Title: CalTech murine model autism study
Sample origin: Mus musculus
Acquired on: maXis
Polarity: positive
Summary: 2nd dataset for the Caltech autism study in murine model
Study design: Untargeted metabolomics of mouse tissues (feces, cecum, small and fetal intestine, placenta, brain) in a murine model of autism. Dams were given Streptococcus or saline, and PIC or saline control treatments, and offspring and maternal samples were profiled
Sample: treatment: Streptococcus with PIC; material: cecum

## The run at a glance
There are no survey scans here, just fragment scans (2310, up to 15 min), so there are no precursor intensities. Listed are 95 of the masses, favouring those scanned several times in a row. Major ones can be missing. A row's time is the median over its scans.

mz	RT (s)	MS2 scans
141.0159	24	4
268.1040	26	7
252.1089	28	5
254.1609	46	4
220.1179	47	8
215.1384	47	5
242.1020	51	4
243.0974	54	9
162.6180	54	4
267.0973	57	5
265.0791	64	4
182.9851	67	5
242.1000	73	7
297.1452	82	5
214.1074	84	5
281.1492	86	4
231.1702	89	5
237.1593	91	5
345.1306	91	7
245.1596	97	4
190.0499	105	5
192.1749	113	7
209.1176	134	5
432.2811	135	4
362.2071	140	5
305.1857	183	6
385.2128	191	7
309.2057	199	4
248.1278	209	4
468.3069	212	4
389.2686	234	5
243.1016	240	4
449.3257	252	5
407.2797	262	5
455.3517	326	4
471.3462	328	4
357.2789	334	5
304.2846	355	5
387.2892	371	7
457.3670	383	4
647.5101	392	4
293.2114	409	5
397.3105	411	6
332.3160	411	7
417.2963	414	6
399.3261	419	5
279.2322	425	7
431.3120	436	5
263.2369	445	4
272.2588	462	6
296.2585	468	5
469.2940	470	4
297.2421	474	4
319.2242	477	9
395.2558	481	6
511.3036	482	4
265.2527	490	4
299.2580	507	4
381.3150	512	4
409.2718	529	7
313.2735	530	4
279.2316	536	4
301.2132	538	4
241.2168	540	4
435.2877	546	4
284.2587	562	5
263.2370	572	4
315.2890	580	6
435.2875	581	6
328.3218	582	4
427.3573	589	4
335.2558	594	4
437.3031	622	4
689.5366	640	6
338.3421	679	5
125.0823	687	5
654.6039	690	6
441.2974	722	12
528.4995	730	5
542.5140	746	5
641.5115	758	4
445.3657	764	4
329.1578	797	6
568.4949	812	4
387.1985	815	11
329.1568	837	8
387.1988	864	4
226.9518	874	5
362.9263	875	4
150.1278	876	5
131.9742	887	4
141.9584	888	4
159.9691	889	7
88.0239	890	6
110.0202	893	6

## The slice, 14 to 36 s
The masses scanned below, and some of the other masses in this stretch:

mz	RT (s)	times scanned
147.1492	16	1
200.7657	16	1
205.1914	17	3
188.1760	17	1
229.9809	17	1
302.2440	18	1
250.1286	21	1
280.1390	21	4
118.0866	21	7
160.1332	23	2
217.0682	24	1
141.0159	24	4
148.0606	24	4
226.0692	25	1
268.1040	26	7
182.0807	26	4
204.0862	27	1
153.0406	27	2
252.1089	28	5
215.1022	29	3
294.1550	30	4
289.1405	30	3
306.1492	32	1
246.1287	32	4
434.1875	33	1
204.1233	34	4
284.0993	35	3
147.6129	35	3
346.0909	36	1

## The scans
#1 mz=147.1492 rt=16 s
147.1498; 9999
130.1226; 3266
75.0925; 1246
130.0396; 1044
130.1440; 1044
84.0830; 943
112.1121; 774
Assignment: C7H19N2O+; most likely C7H18N2O as [M+H]+. No structure assigned. (p = 0.94).
Chance of each structure for C7H18N2O [M+H]+: 4-(3-aminopropylamino)butan-1-ol, NCCCNCCCCO: 8%; 1,7-diaminoheptan-4-ol, NCCCC(O)CCCN: 7%; CC(C)NCC(C)(N)CO (in silico): 5%; none of these: 80%
Assigned peaks: 75.0925 C3H11N2+ loss of C4H8O; 112.1121 C7H14N+ loss of H2O + NH3; 130.1226 C7H16NO+ loss of NH3; 147.1498 C7H19N2O+ precursor

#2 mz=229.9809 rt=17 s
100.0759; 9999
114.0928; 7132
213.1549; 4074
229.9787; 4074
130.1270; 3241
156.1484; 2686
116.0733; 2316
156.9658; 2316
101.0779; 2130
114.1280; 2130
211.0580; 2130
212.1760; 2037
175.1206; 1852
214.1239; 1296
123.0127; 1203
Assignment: No formula scored well. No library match.

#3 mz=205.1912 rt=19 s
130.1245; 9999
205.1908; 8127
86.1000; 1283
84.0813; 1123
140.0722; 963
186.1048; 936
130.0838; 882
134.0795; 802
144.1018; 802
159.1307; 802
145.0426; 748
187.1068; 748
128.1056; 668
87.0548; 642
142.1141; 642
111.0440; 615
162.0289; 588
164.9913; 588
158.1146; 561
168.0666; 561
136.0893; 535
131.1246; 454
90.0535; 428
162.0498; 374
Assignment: Tentative composition C10H25N2O2+.

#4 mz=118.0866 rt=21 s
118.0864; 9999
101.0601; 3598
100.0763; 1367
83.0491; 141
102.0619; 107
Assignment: Composition C5H12NO2+; not identified further. (p = 1.00).
Assigned peaks: 100.0763 C5H10NO+ loss of H2O; 101.0601 C5H9O2+ loss of NH3; 118.0864 C5H12NO2+ precursor

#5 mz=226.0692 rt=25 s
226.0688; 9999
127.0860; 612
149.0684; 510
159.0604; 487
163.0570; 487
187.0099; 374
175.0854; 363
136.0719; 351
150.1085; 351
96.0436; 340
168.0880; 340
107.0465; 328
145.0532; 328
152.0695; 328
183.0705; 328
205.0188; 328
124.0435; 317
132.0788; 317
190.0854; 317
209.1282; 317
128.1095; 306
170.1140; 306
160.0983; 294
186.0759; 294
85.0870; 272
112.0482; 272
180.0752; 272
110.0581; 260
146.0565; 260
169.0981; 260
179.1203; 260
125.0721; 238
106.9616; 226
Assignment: Composition C8H13NNaO5+; not identified further. Another ion of the same compound would help confirm this.

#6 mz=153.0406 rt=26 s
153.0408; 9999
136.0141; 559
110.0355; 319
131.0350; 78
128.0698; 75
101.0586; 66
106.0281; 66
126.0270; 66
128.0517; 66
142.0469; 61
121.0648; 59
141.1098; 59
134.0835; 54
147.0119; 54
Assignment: C5H5N4O2+; most likely C5H4N4O2 as [M+H]+. No structure assigned. (p = 0.97).
Chance of each structure for C5H4N4O2 [M+H]+: Oxypurinol, O=c1nc2[nH][nH]cc-2c(=O)[nH]1: 43%; none of these: 57%
Assigned peaks: 110.0355 C4H4N3O+ loss of HNCO; 153.0408 C5H5N4O2+ precursor

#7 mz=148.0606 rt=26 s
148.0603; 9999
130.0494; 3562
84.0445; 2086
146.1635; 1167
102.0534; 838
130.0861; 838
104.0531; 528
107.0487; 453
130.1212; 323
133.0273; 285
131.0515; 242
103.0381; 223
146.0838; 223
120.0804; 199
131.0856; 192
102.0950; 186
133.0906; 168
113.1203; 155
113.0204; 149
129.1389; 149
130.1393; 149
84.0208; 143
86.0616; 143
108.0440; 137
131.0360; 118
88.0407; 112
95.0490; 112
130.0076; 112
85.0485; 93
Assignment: C5H10NO4+; most likely C5H9NO4 as [M+H]+. No structure assigned. (p = 0.90).
Chance of each structure for C5H9NO4 [M+H]+: glutamic acid, NC(CCC(=O)O)C(=O)O: 25%; 4-Hydroxyglutamate semialdehyde, NC(CC(O)C=O)C(=O)O: 7%; none of these: 68%
Assigned peaks: 84.0445 C4H6NO+ loss of CH2O2 + H2O; 103.0381 C4H7O3+ loss of CH3NO; 130.0494 C5H8NO3+ loss of H2O; 148.0603 C5H10NO4+ precursor

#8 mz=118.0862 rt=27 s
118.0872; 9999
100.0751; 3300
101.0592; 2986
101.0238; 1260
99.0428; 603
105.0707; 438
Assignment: Composition C5H12NO2+; not identified further. (p = 1.00).
Assigned peaks: 100.0751 C5H10NO+ loss of H2O; 101.0592 C5H9O2+ loss of NH3; 118.0872 C5H12NO2+ precursor

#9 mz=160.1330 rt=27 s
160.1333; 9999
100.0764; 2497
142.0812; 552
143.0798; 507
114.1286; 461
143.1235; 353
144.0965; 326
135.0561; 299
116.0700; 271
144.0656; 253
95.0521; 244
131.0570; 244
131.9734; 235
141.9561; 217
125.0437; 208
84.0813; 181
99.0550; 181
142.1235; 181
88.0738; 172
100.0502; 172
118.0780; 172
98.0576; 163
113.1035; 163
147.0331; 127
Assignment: Composition C8H18NO2+; not identified further. (p = 0.97).
Assigned peaks: 84.0813 C5H10N+ loss of C3H8O2; 100.0764 C5H10NO+ loss of C3H8O; 114.1286 C7H16N+ loss of CH2O2; 116.0700 C5H10NO2+ loss of C3H8; 142.1235 C8H16NO+ loss of H2O; 160.1333 C8H18NO2+ precursor

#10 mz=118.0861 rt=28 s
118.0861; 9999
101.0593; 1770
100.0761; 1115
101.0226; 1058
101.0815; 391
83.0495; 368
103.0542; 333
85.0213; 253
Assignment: Composition C5H12NO2+; not identified further. (p = 0.92).
Assigned peaks: 83.0495 C5H7O+ loss of H2O + NH3; 100.0761 C5H10NO+ loss of H2O; 101.0593 C5H9O2+ loss of NH3; 118.0861 C5H12NO2+ precursor

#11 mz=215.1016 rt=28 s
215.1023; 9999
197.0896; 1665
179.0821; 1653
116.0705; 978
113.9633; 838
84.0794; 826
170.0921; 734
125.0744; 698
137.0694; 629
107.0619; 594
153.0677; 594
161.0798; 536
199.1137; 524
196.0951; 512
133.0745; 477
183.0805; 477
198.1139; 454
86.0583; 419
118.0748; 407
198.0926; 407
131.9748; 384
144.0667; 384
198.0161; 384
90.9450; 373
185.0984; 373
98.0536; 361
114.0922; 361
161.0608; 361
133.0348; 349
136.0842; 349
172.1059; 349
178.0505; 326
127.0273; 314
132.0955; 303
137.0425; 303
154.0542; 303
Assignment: Tentative composition C9H15N2O4+. A better scan would help confirm this.

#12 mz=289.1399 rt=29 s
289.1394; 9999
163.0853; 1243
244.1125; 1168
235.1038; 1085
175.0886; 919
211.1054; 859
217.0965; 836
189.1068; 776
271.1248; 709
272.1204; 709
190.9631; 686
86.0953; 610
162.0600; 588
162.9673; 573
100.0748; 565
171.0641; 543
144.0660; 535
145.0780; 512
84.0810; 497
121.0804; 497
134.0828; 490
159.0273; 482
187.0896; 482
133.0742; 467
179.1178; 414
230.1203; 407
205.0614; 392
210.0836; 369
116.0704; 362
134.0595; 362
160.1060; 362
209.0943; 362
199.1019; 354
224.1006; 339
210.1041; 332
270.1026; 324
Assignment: Tentative composition C12H21N2O6+. A better scan would help confirm this.

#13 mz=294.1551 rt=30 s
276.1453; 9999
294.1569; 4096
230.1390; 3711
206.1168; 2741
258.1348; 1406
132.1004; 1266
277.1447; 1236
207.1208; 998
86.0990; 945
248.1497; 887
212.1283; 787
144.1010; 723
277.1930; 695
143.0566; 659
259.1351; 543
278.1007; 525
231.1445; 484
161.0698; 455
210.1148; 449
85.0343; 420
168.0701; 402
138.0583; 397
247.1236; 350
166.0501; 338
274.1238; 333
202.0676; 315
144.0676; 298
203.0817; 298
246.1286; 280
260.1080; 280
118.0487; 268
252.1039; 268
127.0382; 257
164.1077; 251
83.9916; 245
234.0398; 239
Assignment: C12H24NO7+; most likely C12H23NO7 as [M+H]+. No structure assigned. (p = 0.99).
Chance of each structure for C12H23NO7 [M+H]+: CC(C)CC(NC(C=O)C(O)C(O)C(O)CO)C(=O)O: 6%; CC(C)CC(NCC(=O)C(O)C(O)C(O)CO)C(=O)O: 5%; none of these: 89%
Assigned peaks: 144.1010 C7H14NO2+; 212.1283 C11H18NO3+; 230.1390 C11H20NO4+ loss of CH2O2 + H2O; 248.1497 C11H22NO5+ loss of CH2O2; 258.1348 C12H20NO5+ loss of 2 H2O; 276.1453 C12H22NO6+ loss of H2O; 294.1569 C12H24NO7+ precursor

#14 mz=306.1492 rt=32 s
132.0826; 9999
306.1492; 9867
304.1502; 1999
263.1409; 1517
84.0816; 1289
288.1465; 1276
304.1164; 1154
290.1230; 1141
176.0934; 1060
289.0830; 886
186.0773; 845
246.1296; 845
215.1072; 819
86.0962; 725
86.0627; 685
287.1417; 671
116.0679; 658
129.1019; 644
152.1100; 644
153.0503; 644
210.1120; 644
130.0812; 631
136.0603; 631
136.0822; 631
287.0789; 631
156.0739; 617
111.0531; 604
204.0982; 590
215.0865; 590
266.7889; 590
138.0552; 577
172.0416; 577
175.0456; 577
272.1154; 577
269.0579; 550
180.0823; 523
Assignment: Small ions: 86.0962 C5H12N+, 84.0816 C5H10N+. No formula scored well. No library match.

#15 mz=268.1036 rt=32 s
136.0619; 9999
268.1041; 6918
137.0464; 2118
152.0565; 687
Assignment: Composition C10H14N5O4+; not identified further. (p = 1.00). Likely class: Purine nucleosides.
Assigned peaks: 136.0619 C5H6N5+; 137.0464 C5H5N4O+; 152.0565 C5H6N5O+; 268.1041 C10H14N5O4+ precursor

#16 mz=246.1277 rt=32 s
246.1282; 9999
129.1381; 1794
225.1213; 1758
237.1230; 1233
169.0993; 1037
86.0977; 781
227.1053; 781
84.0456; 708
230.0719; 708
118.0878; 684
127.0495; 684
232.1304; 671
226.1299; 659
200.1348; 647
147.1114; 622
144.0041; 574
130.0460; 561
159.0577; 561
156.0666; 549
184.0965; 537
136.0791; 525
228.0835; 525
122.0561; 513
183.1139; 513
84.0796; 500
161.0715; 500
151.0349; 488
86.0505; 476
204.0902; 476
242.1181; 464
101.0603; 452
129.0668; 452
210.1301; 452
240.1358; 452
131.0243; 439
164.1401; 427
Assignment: Small ions: 129.1381 C7H17N2+, 86.0977 C5H12N+, 84.0796 C5H10N+, 84.0456 C4H6NO+. No formula scored well. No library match.

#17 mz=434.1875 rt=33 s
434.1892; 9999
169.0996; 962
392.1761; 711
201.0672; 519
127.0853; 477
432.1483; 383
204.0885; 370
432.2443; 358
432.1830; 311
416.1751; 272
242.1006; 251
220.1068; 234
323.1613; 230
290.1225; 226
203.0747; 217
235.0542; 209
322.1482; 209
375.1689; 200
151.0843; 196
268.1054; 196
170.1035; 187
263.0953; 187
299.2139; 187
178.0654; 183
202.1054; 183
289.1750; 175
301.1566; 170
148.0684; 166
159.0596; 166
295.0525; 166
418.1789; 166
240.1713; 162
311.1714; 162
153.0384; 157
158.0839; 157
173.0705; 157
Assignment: Neutral losses: H2O to 416.1751, C2H2O to 392.1761. No formula scored well. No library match.

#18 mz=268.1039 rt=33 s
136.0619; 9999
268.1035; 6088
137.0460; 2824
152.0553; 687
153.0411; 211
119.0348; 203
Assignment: Composition C10H14N5O4+; not identified further. (p = 1.00). Likely class: Purine nucleosides.
Assigned peaks: 136.0619 C5H6N5+; 137.0460 C5H5N4O+; 268.1035 C10H14N5O4+ precursor

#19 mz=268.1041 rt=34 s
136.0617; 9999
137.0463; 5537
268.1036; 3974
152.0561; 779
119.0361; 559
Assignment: Composition C10H14N5O4+; not identified further. (p = 1.00).
Assigned peaks: 119.0361 C5H3N4+; 136.0617 C5H6N5+; 137.0463 C5H5N4O+; 152.0561 C5H6N5O+; 268.1036 C10H14N5O4+ precursor

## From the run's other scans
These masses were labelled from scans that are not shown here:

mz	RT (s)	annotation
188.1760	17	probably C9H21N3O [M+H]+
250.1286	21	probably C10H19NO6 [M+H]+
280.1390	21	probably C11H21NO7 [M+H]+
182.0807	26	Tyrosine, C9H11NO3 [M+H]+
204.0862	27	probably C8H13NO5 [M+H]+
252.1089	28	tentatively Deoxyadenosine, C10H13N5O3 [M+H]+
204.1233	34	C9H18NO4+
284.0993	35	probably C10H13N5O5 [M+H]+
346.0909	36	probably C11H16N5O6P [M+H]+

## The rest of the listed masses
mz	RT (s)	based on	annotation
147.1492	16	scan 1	probably C7H18N2O [M+H]+
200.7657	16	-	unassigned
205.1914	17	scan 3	tentatively C10H25N2O2+
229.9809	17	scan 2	unassigned
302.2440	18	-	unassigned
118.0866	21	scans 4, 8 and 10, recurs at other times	C5H12NO2+ (perhaps background, or a peak's tail)
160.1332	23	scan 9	C8H18NO2+
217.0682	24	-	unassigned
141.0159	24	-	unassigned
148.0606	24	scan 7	probably C5H9NO4 [M+H]+
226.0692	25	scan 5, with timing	probably [M+Na]+ of the molecule that gives 204.0862 (C8H13NO5)
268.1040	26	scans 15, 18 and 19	C10H14N5O4+
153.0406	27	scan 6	probably C5H4N4O2 [M+H]+
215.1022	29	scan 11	tentatively C9H15N2O4+
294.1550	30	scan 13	probably C12H23NO7 [M+H]+
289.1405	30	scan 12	tentatively C12H21N2O6+
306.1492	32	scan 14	unassigned
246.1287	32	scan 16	unassigned
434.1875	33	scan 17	unassigned
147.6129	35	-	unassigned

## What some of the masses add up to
- At 27 s, 2 masses probably come from one molecule, C8H13NO5: 204.0862 [M+H]+ and 226.0692 [M+Na]+.